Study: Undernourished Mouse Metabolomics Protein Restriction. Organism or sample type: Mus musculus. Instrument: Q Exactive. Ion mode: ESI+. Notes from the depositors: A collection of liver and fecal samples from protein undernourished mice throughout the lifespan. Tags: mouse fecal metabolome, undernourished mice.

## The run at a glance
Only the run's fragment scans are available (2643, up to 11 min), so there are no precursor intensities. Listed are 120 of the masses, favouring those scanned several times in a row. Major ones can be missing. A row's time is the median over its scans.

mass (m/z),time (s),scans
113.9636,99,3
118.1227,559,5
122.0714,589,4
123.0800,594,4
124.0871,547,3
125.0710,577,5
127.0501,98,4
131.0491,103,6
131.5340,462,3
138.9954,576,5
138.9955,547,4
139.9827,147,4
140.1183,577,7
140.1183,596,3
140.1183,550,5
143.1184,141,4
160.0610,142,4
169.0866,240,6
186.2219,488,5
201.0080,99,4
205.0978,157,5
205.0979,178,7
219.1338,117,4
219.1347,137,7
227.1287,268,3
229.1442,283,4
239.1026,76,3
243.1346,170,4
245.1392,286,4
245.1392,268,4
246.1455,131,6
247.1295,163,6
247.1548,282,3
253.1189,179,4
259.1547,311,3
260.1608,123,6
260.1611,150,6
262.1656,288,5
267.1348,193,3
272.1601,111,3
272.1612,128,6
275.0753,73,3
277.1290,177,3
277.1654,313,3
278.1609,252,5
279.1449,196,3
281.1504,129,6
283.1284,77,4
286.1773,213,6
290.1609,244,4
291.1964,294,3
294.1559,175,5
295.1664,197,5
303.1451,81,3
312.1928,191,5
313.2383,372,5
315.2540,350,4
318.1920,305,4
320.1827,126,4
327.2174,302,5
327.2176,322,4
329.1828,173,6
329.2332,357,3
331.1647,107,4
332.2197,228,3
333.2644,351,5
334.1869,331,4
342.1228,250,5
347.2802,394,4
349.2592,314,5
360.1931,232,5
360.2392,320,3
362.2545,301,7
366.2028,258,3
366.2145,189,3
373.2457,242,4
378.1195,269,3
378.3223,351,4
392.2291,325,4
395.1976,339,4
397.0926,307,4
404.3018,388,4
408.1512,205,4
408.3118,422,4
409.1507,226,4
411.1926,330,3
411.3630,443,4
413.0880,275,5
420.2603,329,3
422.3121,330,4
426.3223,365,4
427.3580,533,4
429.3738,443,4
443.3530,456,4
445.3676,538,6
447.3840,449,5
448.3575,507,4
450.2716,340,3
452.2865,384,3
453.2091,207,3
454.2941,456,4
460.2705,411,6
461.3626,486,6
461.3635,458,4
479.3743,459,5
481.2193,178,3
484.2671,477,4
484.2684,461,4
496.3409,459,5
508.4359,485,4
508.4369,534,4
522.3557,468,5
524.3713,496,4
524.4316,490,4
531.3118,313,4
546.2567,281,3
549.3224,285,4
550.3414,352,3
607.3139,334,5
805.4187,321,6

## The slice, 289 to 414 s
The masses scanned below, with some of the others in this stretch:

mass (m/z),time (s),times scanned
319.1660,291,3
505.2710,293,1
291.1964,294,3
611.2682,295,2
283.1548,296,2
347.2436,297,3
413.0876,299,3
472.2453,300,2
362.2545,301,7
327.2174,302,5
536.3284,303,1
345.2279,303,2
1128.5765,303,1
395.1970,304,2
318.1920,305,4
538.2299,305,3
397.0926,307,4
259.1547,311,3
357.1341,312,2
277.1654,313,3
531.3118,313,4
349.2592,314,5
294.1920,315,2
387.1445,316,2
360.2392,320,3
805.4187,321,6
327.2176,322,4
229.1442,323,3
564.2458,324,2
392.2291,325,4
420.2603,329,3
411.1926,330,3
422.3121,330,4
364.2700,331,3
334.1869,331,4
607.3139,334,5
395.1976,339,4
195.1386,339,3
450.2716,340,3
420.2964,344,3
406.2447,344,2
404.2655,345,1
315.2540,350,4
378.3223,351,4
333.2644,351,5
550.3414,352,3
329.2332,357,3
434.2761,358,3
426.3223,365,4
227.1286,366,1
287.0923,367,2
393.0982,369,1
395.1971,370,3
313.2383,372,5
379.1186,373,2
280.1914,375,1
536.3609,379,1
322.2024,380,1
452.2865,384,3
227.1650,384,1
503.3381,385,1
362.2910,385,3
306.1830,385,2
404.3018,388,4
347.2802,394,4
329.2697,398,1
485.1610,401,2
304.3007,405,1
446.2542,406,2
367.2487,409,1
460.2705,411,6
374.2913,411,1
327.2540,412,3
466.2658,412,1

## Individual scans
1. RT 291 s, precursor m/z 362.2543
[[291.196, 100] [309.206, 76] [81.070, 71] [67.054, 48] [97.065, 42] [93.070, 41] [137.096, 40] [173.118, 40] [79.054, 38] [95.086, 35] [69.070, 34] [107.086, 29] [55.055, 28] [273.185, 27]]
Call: Likely formula C18H32O6 ([M+NH4]+, ion C18H36NO6+).
Chance of each structure for C18H32O6 [M+NH4]+: delta14-10-PhytoF, CCC(O)C=CC1OC(C(O)CCCCCCCC(=O)O)CC1O: 12%; delta14-9-PhytoF, CCC(O)C=CC(O)C1CC(O)C(CCCCCCCC(=O)O)O1: 6%; FA 18:2+4O, CCC(O)C1CC(O)C(C=CC(O)CCCCCCCC(=O)O)O1: 6%; delta10-13-PhytoF, CCC1OC(C(O)C=CC(O)CCCCCCCC(=O)O)CC1O: 5%; something else: 71%
Peaks: m/z 55.055 C4H7+; m/z 67.054 C5H7+; m/z 69.070 C5H9+; m/z 79.054 C6H7+; m/z 81.070 C6H9+; m/z 93.070 C7H9+; m/z 95.086 C7H11+; m/z 97.065 C6H9O+; m/z 107.086 C8H11+; m/z 137.096 C9H13O+; m/z 173.118 C9H17O3+ loss of C9H19NO3; m/z 273.185 C18H25O2+; m/z 291.196 C18H27O3+; m/z 309.206 C18H29O4+ loss of 2 H2O + NH3

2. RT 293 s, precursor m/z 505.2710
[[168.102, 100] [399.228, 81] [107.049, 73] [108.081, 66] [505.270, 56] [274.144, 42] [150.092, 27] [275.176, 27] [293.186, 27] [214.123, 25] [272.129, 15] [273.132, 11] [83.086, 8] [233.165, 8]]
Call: Best ion formula, uncertain: C30H37N2O5+.
Peaks: m/z 83.086 C6H11+; m/z 107.049 C7H7O+; m/z 108.081 C7H10N+; m/z 150.092 C9H12NO+; m/z 168.102 C9H14NO2+; m/z 214.123 C14H16NO+; m/z 233.165 C14H21N2O+; m/z 272.129 C16H18NO3+; m/z 274.144 C16H20NO3+; m/z 275.176 C16H23N2O2+; m/z 293.186 C16H25N2O3+; m/z 399.228 C23H31N2O4+ loss of C7H6O; m/z 505.270 precursor

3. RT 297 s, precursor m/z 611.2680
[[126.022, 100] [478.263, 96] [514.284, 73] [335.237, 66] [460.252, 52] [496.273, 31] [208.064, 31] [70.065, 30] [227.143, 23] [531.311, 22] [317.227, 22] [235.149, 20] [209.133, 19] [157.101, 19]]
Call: Likely formula C26H43NO10S2 ([M+NH4]+, ion C26H47N2O10S2+).
Chance of each structure for C26H43NO10S2 [M+NH4]+: CC(CCC(=O)NCCS(=O)(=O)O)C1CCC2C3C(=O)CC4CC(OS(=O)(=O)O)CCC4(C)C3CC(O)C12C (in silico): 6%; CC(CCC(=O)NCCS(=O)(=O)O)C1CCC2C3C(OS(=O)(=O)O)CC4CC(=O)CCC4(C)C3CC(O)C12C (in silico): 4%; something else: 90%
Peaks: m/z 70.065 C4H8N+; m/z 126.022 C2H8NO3S+; m/z 157.101 C12H13+; m/z 208.064 C7H14NO4S+; m/z 227.143 C16H19O+; m/z 514.284 C26H44NO7S+ loss of H3NO3S; m/z 531.311 C26H47N2O7S+ loss of SO3

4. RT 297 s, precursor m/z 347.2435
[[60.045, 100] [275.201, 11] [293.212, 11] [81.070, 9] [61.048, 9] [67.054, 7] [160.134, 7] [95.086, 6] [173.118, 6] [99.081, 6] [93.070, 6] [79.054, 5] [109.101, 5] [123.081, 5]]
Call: Ion formula C18H35O6+; adduct and structure open. This scan alone may not settle the call. Some main peaks are unassigned, so the spectrum may be mixed.

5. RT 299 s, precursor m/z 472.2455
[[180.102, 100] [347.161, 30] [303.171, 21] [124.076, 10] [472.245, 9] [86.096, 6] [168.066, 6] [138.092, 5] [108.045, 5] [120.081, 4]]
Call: Best ion formula, uncertain: C25H34N3O6+. This scan alone may not settle the call.
Peaks: m/z 86.096 C5H12N+; m/z 108.045 C6H6NO+; m/z 120.081 C8H10N+; m/z 124.076 C7H10NO+; m/z 138.092 C8H12NO+; m/z 168.066 C8H10NO3+; m/z 180.102 C10H14NO2+; m/z 303.171 C17H23N2O3+ loss of C8H11NO3; m/z 347.161 C18H23N2O5+ loss of C7H11NO; m/z 472.245 precursor

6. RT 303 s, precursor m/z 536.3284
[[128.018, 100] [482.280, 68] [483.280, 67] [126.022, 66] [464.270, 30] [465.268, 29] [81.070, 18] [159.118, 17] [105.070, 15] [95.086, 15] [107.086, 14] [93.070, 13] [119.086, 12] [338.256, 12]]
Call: Small ions: 159.118 C12H15+, 119.086 C9H11+, 107.086 C8H11+, 105.070 C8H9+, 95.086 C7H11+, 93.070 C7H9+, 81.070 C6H9+. No confident formula. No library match.

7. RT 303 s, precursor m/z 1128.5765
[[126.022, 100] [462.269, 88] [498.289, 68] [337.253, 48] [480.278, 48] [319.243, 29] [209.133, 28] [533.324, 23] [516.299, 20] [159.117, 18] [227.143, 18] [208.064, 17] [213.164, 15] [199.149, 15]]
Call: Small ions: 159.117 C12H15+. No confident formula. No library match.

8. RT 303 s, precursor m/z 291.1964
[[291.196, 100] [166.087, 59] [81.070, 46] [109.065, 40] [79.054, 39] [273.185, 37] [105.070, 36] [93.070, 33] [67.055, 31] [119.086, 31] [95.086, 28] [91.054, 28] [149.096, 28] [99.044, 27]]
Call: Ion formula C18H27O3+; adduct and structure open. Possibly formed in the source.
Peaks: m/z 67.055 C5H7+; m/z 79.054 C6H7+; m/z 81.070 C6H9+; m/z 91.054 C7H7+; m/z 93.070 C7H9+ loss of C11H18O3; m/z 95.086 C7H11+ loss of C11H16O3; m/z 99.044 C5H7O2+ loss of C13H20O; m/z 105.070 C8H9+ loss of C10H18O3; m/z 109.065 C7H9O+ loss of C11H18O2; m/z 119.086 C9H11+ loss of C9H16O3; m/z 149.096 C10H13O+ loss of C8H14O2; m/z 273.185 C18H25O2+ loss of H2O; m/z 291.196 precursor

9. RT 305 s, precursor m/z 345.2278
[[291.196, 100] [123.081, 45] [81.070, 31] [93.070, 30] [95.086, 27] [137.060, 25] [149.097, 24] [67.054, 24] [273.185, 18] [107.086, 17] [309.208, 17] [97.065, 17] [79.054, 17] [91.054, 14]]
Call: This mass peaks at the same time as that of scan 1, and the two masses fit one molecule, C18H32O6, as [M+NH4]+ there and [M+H]+ here. That would make the ion C18H33O6+.
Chance of each structure for C18H32O6 [M+H]+: delta14-10-PhytoF, CCC(O)C=CC1OC(C(O)CCCCCCCC(=O)O)CC1O: 7%; FA 18:2+4O, CCC(O)C1CC(O)C(C=CC(O)CCCCCCCC(=O)O)O1: 6%; delta10-13-PhytoF, CCC1OC(C(O)C=CC(O)CCCCCCCC(=O)O)CC1O: 4%; delta14-9-PhytoF, CCC(O)C=CC(O)C1CC(O)C(CCCCCCCC(=O)O)O1: 4%; something else: 79%
Peaks: m/z 67.054 C5H7+; m/z 79.054 C6H7+; m/z 81.070 C6H9+; m/z 91.054 C7H7+; m/z 93.070 C7H9+; m/z 95.086 C7H11+; m/z 97.065 C6H9O+; m/z 107.086 C8H11+; m/z 123.081 C8H11O+; m/z 137.060 C8H9O2+; m/z 149.097 C10H13O+; m/z 273.185 C18H25O2+; m/z 291.196 C18H27O3+ loss of 3 H2O

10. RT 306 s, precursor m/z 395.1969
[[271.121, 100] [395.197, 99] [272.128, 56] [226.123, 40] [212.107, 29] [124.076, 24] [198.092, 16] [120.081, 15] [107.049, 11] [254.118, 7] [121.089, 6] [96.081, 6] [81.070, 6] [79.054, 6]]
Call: Likely formula C23H26N2O4 ([M+H]+, ion C23H27N2O4+). This scan alone may not settle the call.
Peaks: m/z 79.054 C6H7+; m/z 81.070 C6H9+; m/z 96.081 C6H10N+; m/z 107.049 C7H7O+; m/z 120.081 C8H10N+; m/z 124.076 C7H10NO+; m/z 198.092 C13H12NO+ loss of C10H15NO3; m/z 212.107 C14H14NO+ loss of C9H13NO3; m/z 226.123 C15H16NO+ loss of C8H11NO3; m/z 254.118 C16H16NO2+ loss of C7H11NO2; m/z 271.121 C16H17NO3+•; m/z 272.128 C16H18NO3+ loss of C7H9NO; m/z 395.197 precursor

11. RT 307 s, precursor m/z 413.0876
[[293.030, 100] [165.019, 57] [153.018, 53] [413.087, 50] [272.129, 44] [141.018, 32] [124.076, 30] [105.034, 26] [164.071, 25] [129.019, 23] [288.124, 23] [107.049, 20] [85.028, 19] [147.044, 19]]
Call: Best ion formula, uncertain: C21H17O9+.
Peaks: m/z 85.028 C4H5O2+; m/z 105.034 C7H5O+; m/z 107.049 C7H7O+; m/z 129.019 C5H5O4+; m/z 141.018 C6H5O4+; m/z 147.044 C9H7O2+; m/z 153.018 C7H5O4+; m/z 165.019 C8H5O4+; m/z 293.030 C13H9O8+ loss of C8H8O; m/z 413.087 precursor

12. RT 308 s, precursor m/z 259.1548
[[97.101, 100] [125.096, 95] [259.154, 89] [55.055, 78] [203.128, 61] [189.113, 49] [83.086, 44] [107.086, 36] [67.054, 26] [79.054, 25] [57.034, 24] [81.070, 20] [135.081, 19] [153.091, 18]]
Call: Likely formula C13H22O5 ([M+H]+, ion C13H23O5+).
Chance of each structure for C13H22O5 [M+H]+: COC(=O)CCCCCCCC(=O)OCC1CO1 (in silico): 5%; 9-[(3-methyloxiran-2-yl)methoxy]-9-oxononanoic acid, CC1OC1COC(=O)CCCCCCCC(=O)O: 4%; 10-(oxiran-2-ylmethoxy)-10-oxodecanoic acid, O=C(O)CCCCCCCCC(=O)OCC1CO1: 3%; something else: 88%
Peaks: m/z 55.055 C4H7+; m/z 57.034 C3H5O+; m/z 67.054 C5H7+ loss of C8H16O5; m/z 79.054 C6H7+ loss of C7H16O5; m/z 81.070 C6H9+ loss of C7H14O5; m/z 83.086 C6H11+ loss of C7H12O5; m/z 97.101 C7H13+ loss of C6H10O5; m/z 107.086 C8H11+ loss of C5H12O5; m/z 125.096 C8H13O+ loss of C5H10O4; m/z 135.081 C9H11O+; m/z 153.091 C9H13O2+ loss of C4H10O3; m/z 189.113 C9H17O4+ loss of C4H6O; m/z 203.128 C10H19O4+ loss of C3H4O; m/z 259.154 precursor

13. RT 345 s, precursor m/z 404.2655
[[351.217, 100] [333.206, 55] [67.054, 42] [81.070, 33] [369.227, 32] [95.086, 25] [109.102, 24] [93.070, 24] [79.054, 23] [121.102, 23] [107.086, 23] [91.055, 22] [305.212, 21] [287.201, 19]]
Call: Likely formula C20H34O7 ([M+NH4]+, ion C20H38NO7+).
Peaks: m/z 67.054 C5H7+; m/z 79.054 C6H7+; m/z 81.070 C6H9+; m/z 91.055 C7H7+; m/z 93.070 C7H9+; m/z 95.086 C7H11+; m/z 107.086 C8H11+; m/z 109.102 C8H13+; m/z 121.102 C9H13+; m/z 287.201 C19H27O2+; m/z 305.212 C19H29O3+; m/z 333.206 C20H29O4+; m/z 351.217 C20H31O5+ loss of 2 H2O + NH3; m/z 369.227 C20H33O6+ loss of H2O + NH3

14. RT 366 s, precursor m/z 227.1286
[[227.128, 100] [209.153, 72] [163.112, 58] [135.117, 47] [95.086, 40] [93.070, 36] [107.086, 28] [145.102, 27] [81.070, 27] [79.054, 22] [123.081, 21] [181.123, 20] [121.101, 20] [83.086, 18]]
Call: Likely formula C12H18O4 ([M+H]+, ion C12H19O4+).
Peaks: m/z 79.054 C6H7+ loss of C6H12O4; m/z 81.070 C6H9+ loss of C6H10O4; m/z 83.086 C6H11+ loss of C6H8O4; m/z 93.070 C7H9+ loss of C5H10O4; m/z 95.086 C7H11+ loss of C5H8O4; m/z 107.086 C8H11+ loss of C4H8O4; m/z 121.101 C9H13+ loss of C3H6O4; m/z 123.081 C8H11O+ loss of C4H8O3; m/z 135.117 C10H15+ loss of C2H4O4; m/z 145.102 C11H13+; m/z 163.112 C11H15O+ loss of CH2O2 + H2O; m/z 181.123 C11H17O2+ loss of CH2O2; m/z 227.128 precursor

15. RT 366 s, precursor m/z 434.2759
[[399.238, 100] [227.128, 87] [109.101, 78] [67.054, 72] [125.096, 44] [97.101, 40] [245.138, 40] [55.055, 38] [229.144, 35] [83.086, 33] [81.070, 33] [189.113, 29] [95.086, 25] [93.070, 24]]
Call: Likely formula C21H36O8 ([M+NH4]+, ion C21H40NO8+).
Peaks: m/z 55.055 C4H7+; m/z 67.054 C5H7+; m/z 81.070 C6H9+; m/z 83.086 C6H11+; m/z 93.070 C7H9+; m/z 95.086 C7H11+; m/z 97.101 C7H13+; m/z 109.101 C8H13+; m/z 125.096 C8H13O+; m/z 189.113 C9H17O4+; m/z 227.128 C12H19O4+; m/z 229.144 C12H21O4+; m/z 245.138 C12H21O5+ loss of C9H19NO3; m/z 399.238 C21H35O7+ loss of H2O + NH3

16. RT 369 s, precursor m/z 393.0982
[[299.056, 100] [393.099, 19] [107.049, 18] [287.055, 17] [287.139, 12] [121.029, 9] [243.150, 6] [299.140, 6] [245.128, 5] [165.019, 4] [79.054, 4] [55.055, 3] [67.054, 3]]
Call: Likely formula C22H16O7 ([M+H]+, ion C22H17O7+). Class: Diarylheptanoids.
Peaks: m/z 107.049 C7H7O+; m/z 121.029 C7H5O2+; m/z 165.019 C8H5O4+; m/z 287.055 C15H11O6+ loss of C7H6O; m/z 299.056 C16H11O6+ loss of C6H6O; m/z 393.099 precursor

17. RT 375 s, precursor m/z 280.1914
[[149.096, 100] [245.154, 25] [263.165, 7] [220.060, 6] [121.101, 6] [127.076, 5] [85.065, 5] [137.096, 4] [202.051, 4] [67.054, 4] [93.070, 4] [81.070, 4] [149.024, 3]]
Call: Ion formula C16H26NO3+; adduct and structure open.
Peaks: m/z 67.054 C5H7+; m/z 85.065 C5H9O+ loss of C11H17NO2; m/z 121.101 C9H13+ loss of C7H13NO3; m/z 127.076 C7H11O2+ loss of C9H15NO; m/z 137.096 C9H13O+ loss of C7H13NO2; m/z 149.096 C10H13O+ loss of C6H13NO2; m/z 245.154 C16H21O2+ loss of H2O + NH3; m/z 263.165 C16H23O3+ loss of NH3

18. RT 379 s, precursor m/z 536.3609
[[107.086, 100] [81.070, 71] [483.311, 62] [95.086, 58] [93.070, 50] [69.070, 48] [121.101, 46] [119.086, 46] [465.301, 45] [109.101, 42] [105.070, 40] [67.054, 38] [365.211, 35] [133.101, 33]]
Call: Likely formula C30H46O7 ([M+NH4]+, ion C30H50NO7+).
Peaks: m/z 67.054 C5H7+; m/z 69.070 C5H9+; m/z 81.070 C6H9+; m/z 93.070 C7H9+; m/z 95.086 C7H11+; m/z 105.070 C8H9+; m/z 107.086 C8H11+; m/z 109.101 C8H13+; m/z 119.086 C9H11+; m/z 121.101 C9H13+; m/z 133.101 C10H13+; m/z 465.301 C30H41O4+; m/z 483.311 C30H43O5+ loss of 2 H2O + NH3

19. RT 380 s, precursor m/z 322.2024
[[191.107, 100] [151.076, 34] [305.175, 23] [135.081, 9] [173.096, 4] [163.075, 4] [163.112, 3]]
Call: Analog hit: [4-(4-methoxyphenyl)oxan-4-yl]-piperidin-1-ylmethanone | COc1ccc(C2(C(=O)N3CCCCC3)CCOCC2)cc1 | [M+H]+ | delta +18.0106 | +H2O. That gives C18H28NO4+. The scaffold is a hypothesis.
Peaks: m/z 135.081 C9H11O+ loss of C9H17NO3; m/z 151.076 C9H11O2+ loss of C9H17NO2; m/z 163.075 C10H11O2+ loss of C8H17NO2; m/z 163.112 C11H15O+ loss of C7H13NO3; m/z 173.096 C12H13O+ loss of C6H15NO3; m/z 191.107 C12H15O2+ loss of C6H13NO2

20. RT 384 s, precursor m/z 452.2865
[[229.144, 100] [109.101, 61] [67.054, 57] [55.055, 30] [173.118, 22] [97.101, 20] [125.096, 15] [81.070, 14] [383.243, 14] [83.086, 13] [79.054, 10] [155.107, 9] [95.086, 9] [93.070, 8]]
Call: Likely formula C21H38O9 ([M+NH4]+, ion C21H42NO9+).
Peaks: m/z 55.055 C4H7+; m/z 67.054 C5H7+; m/z 79.054 C6H7+; m/z 81.070 C6H9+; m/z 83.086 C6H11+; m/z 93.070 C7H9+; m/z 95.086 C7H11+; m/z 97.101 C7H13+; m/z 109.101 C8H13+; m/z 125.096 C8H13O+; m/z 155.107 C9H15O2+; m/z 173.118 C9H17O3+; m/z 229.144 C12H21O4+

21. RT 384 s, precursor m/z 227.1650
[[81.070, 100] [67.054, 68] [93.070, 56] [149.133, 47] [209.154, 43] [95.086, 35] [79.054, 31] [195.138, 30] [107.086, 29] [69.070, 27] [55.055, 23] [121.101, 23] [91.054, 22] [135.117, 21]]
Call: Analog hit: Dodecanedioic acid | O=C(O)CCCCCCCCCCC(=O)O | [M+H-H2O]+ | delta +14.0157 | +CH2. That gives C13H23O3+. The formula is firmer than the structure.
Peaks: m/z 55.055 C4H7+ loss of C9H16O3; m/z 67.054 C5H7+ loss of C8H16O3; m/z 69.070 C5H9+ loss of C8H14O3; m/z 79.054 C6H7+ loss of C7H16O3; m/z 81.070 C6H9+ loss of C7H14O3; m/z 91.054 C7H7+; m/z 93.070 C7H9+ loss of C6H14O3; m/z 95.086 C7H11+ loss of C6H12O3; m/z 107.086 C8H11+ loss of C5H12O3; m/z 121.101 C9H13+ loss of C4H10O3; m/z 135.117 C10H15+ loss of C3H8O3; m/z 149.133 C11H17+ loss of C2H6O3

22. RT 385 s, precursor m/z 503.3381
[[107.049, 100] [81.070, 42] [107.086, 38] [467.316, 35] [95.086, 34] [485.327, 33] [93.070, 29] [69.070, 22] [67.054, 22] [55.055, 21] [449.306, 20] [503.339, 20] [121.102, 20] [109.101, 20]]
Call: Ion formula C30H47O6+; adduct and structure open.
Peaks: m/z 55.055 C4H7+; m/z 67.054 C5H7+; m/z 69.070 C5H9+; m/z 81.070 C6H9+; m/z 93.070 C7H9+; m/z 95.086 C7H11+; m/z 107.049 C7H7O+; m/z 107.086 C8H11+; m/z 109.101 C8H13+; m/z 121.102 C9H13+; m/z 449.306 C30H41O3+ loss of 3 H2O; m/z 467.316 C30H43O4+ loss of 2 H2O; m/z 485.327 C30H45O5+ loss of H2O; m/z 503.339 precursor

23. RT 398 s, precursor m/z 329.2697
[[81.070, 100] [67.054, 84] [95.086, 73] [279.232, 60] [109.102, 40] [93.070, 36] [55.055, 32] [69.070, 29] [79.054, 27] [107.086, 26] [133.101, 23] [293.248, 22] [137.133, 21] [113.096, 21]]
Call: Likely formula C19H36O4 ([M+H]+, ion C19H37O4+).
Peaks: m/z 55.055 C4H7+; m/z 67.054 C5H7+; m/z 69.070 C5H9+; m/z 79.054 C6H7+; m/z 81.070 C6H9+; m/z 93.070 C7H9+; m/z 95.086 C7H11+; m/z 107.086 C8H11+; m/z 109.102 C8H13+; m/z 113.096 C7H13O+; m/z 133.101 C10H13+; m/z 137.133 C10H17+ loss of C9H20O4; m/z 279.232 C18H31O2+; m/z 293.248 C19H33O2+ loss of 2 H2O

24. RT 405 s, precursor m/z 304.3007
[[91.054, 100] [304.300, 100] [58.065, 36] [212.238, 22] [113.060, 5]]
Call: Ion formula C21H38N+; adduct and structure open. Class: Benzene and substituted derivatives.
Peaks: m/z 58.065 C3H8N+; m/z 91.054 C7H7+; m/z 212.238 C14H30N+ loss of C7H8; m/z 304.300 precursor

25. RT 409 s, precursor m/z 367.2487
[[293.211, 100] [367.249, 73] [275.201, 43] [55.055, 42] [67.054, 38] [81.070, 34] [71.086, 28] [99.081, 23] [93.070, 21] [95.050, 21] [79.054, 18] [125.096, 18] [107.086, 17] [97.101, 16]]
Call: Ion formula C21H35O5+; adduct and structure open.
Peaks: m/z 55.055 C4H7+; m/z 67.054 C5H7+; m/z 71.086 C5H11+; m/z 79.054 C6H7+; m/z 81.070 C6H9+; m/z 93.070 C7H9+; m/z 95.050 C6H7O+; m/z 97.101 C7H13+; m/z 99.081 C6H11O+; m/z 107.086 C8H11+; m/z 125.096 C8H13O+; m/z 275.201 C18H27O2+ loss of C3H8O3; m/z 293.211 C18H29O3+ loss of C3H6O2; m/z 367.249 precursor

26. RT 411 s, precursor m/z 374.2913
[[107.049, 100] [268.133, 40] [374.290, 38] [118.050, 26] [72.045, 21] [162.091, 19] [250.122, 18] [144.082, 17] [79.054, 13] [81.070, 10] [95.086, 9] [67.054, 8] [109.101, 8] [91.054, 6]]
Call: Best ion formula, uncertain: C20H40NO5+.
Chance of each structure for C20H36O5 [M+NH4]+: 13,14-dihydro Prostaglandin E1, CCCCCC(O)CCC1C(O)CC(=O)C1CCCCCCC(=O)O: 10%; something else: 90%
Peaks: m/z 67.054 C5H7+; m/z 72.045 C3H6NO+; m/z 79.054 C6H7+; m/z 81.070 C6H9+; m/z 91.054 C7H7+; m/z 95.086 C7H11+; m/z 107.049 C7H7O+; m/z 109.101 C8H13+; m/z 118.050 C4H8NO3+; m/z 144.082 C10H10N+; m/z 162.091 C10H12NO+; m/z 374.290 precursor

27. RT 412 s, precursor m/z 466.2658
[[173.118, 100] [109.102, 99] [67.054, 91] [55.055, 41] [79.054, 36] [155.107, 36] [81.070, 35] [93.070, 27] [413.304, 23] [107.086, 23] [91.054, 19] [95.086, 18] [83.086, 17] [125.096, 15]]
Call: Best ion formula, uncertain: C21H40NO10+.
Peaks: m/z 55.055 C4H7+; m/z 67.054 C5H7+; m/z 79.054 C6H7+; m/z 81.070 C6H9+; m/z 83.086 C6H11+; m/z 91.054 C7H7+; m/z 93.070 C7H9+; m/z 95.086 C7H11+; m/z 107.086 C8H11+; m/z 109.102 C8H13+; m/z 125.096 C8H13O+; m/z 155.107 C9H15O2+; m/z 173.118 C9H17O3+

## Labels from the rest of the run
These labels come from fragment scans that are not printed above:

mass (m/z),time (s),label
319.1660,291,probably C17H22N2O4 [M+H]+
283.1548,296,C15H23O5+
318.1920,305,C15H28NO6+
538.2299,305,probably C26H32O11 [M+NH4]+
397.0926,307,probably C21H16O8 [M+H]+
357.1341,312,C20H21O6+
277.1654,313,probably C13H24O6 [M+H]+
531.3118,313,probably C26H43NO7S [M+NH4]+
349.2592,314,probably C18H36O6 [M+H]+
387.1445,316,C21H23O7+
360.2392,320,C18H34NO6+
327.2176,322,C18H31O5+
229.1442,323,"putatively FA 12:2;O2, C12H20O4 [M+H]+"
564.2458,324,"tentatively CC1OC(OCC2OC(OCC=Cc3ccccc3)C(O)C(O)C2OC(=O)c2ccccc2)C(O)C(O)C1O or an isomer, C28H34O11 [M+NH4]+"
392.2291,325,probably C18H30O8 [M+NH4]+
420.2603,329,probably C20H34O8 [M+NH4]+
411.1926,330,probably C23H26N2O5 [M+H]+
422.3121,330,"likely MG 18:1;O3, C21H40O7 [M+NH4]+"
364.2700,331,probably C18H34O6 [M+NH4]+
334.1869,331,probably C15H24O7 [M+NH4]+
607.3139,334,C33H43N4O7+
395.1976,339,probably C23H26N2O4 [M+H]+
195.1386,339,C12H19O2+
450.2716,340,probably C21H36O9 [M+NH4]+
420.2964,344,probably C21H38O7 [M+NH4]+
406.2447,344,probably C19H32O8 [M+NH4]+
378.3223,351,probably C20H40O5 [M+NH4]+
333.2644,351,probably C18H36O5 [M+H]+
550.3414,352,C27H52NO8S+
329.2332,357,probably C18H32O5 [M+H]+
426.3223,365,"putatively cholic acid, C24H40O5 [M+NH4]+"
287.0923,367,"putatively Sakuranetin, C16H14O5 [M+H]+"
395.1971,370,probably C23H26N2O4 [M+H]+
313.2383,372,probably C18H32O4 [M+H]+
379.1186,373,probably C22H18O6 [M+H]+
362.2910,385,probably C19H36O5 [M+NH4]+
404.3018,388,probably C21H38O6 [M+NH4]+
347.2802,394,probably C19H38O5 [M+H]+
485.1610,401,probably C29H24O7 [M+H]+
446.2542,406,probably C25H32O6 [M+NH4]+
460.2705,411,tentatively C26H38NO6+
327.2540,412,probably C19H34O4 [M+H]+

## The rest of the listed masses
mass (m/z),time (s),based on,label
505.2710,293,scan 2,tentatively C30H37N2O5+
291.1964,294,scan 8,C18H27O3+
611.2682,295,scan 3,probably C26H43NO10S2 [M+NH4]+
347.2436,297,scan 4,probably C18H35O6+ (the spectrum may be mixed)
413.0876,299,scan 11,tentatively C21H17O9+
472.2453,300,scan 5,tentatively C25H34N3O6+
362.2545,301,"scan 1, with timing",probably [M+NH4]+ of the molecule that gives 345.2279 (C18H32O6)
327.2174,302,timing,probably [M+H-H2O]+ of the molecule that gives 345.2279 (C18H32O6)
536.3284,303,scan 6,not assigned
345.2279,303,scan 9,probably C18H32O6 [M+H]+
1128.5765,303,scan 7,not assigned
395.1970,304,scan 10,probably C23H26N2O4 [M+H]+
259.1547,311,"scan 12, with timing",probably [M+H-H2O]+ of the molecule that gives 277.1654 (C13H24O6)
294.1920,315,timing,probably [M+NH4]+ of the molecule that gives 277.1654 (C13H24O6)
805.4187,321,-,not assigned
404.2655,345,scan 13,probably C20H34O7 [M+NH4]+
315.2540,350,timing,probably [M+H-H2O]+ of the molecule that gives 333.2644 (C18H36O5)
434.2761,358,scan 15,probably C21H36O8 [M+NH4]+
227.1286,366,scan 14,probably C12H18O4 [M+H]+
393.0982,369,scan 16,probably C22H16O7 [M+H]+
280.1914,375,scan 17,C16H26NO3+
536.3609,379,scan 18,probably C30H46O7 [M+NH4]+
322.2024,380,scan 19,C18H28NO4+
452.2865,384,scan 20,probably C21H38O9 [M+NH4]+
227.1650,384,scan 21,C13H23O3+
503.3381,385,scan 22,C30H47O6+
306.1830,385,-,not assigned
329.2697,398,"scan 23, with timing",probably [M+H-H2O]+ of the molecule that gives 347.2802 (C19H38O5)
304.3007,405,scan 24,C21H38N+
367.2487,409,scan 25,C21H35O5+
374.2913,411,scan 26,tentatively C20H40NO5+
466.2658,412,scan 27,tentatively C21H40NO10+

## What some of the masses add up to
- At 303 s, 3 masses probably come from one molecule, C18H32O6: 345.2279 [M+H]+, 362.2545 [M+NH4]+ and 327.2174 [M+H-H2O]+.
- At 313 s, 3 masses probably come from one molecule, C13H24O6: 277.1654 [M+H]+, 294.1920 [M+NH4]+ and 259.1547 [M+H-H2O]+.
- At 351 s, 2 masses probably come from one molecule, C18H36O5: 333.2644 [M+H]+ and 315.2540 [M+H-H2O]+.
- At 394 s, 2 masses probably come from one molecule, C19H38O5: 347.2802 [M+H]+ and 329.2697 [M+H-H2O]+.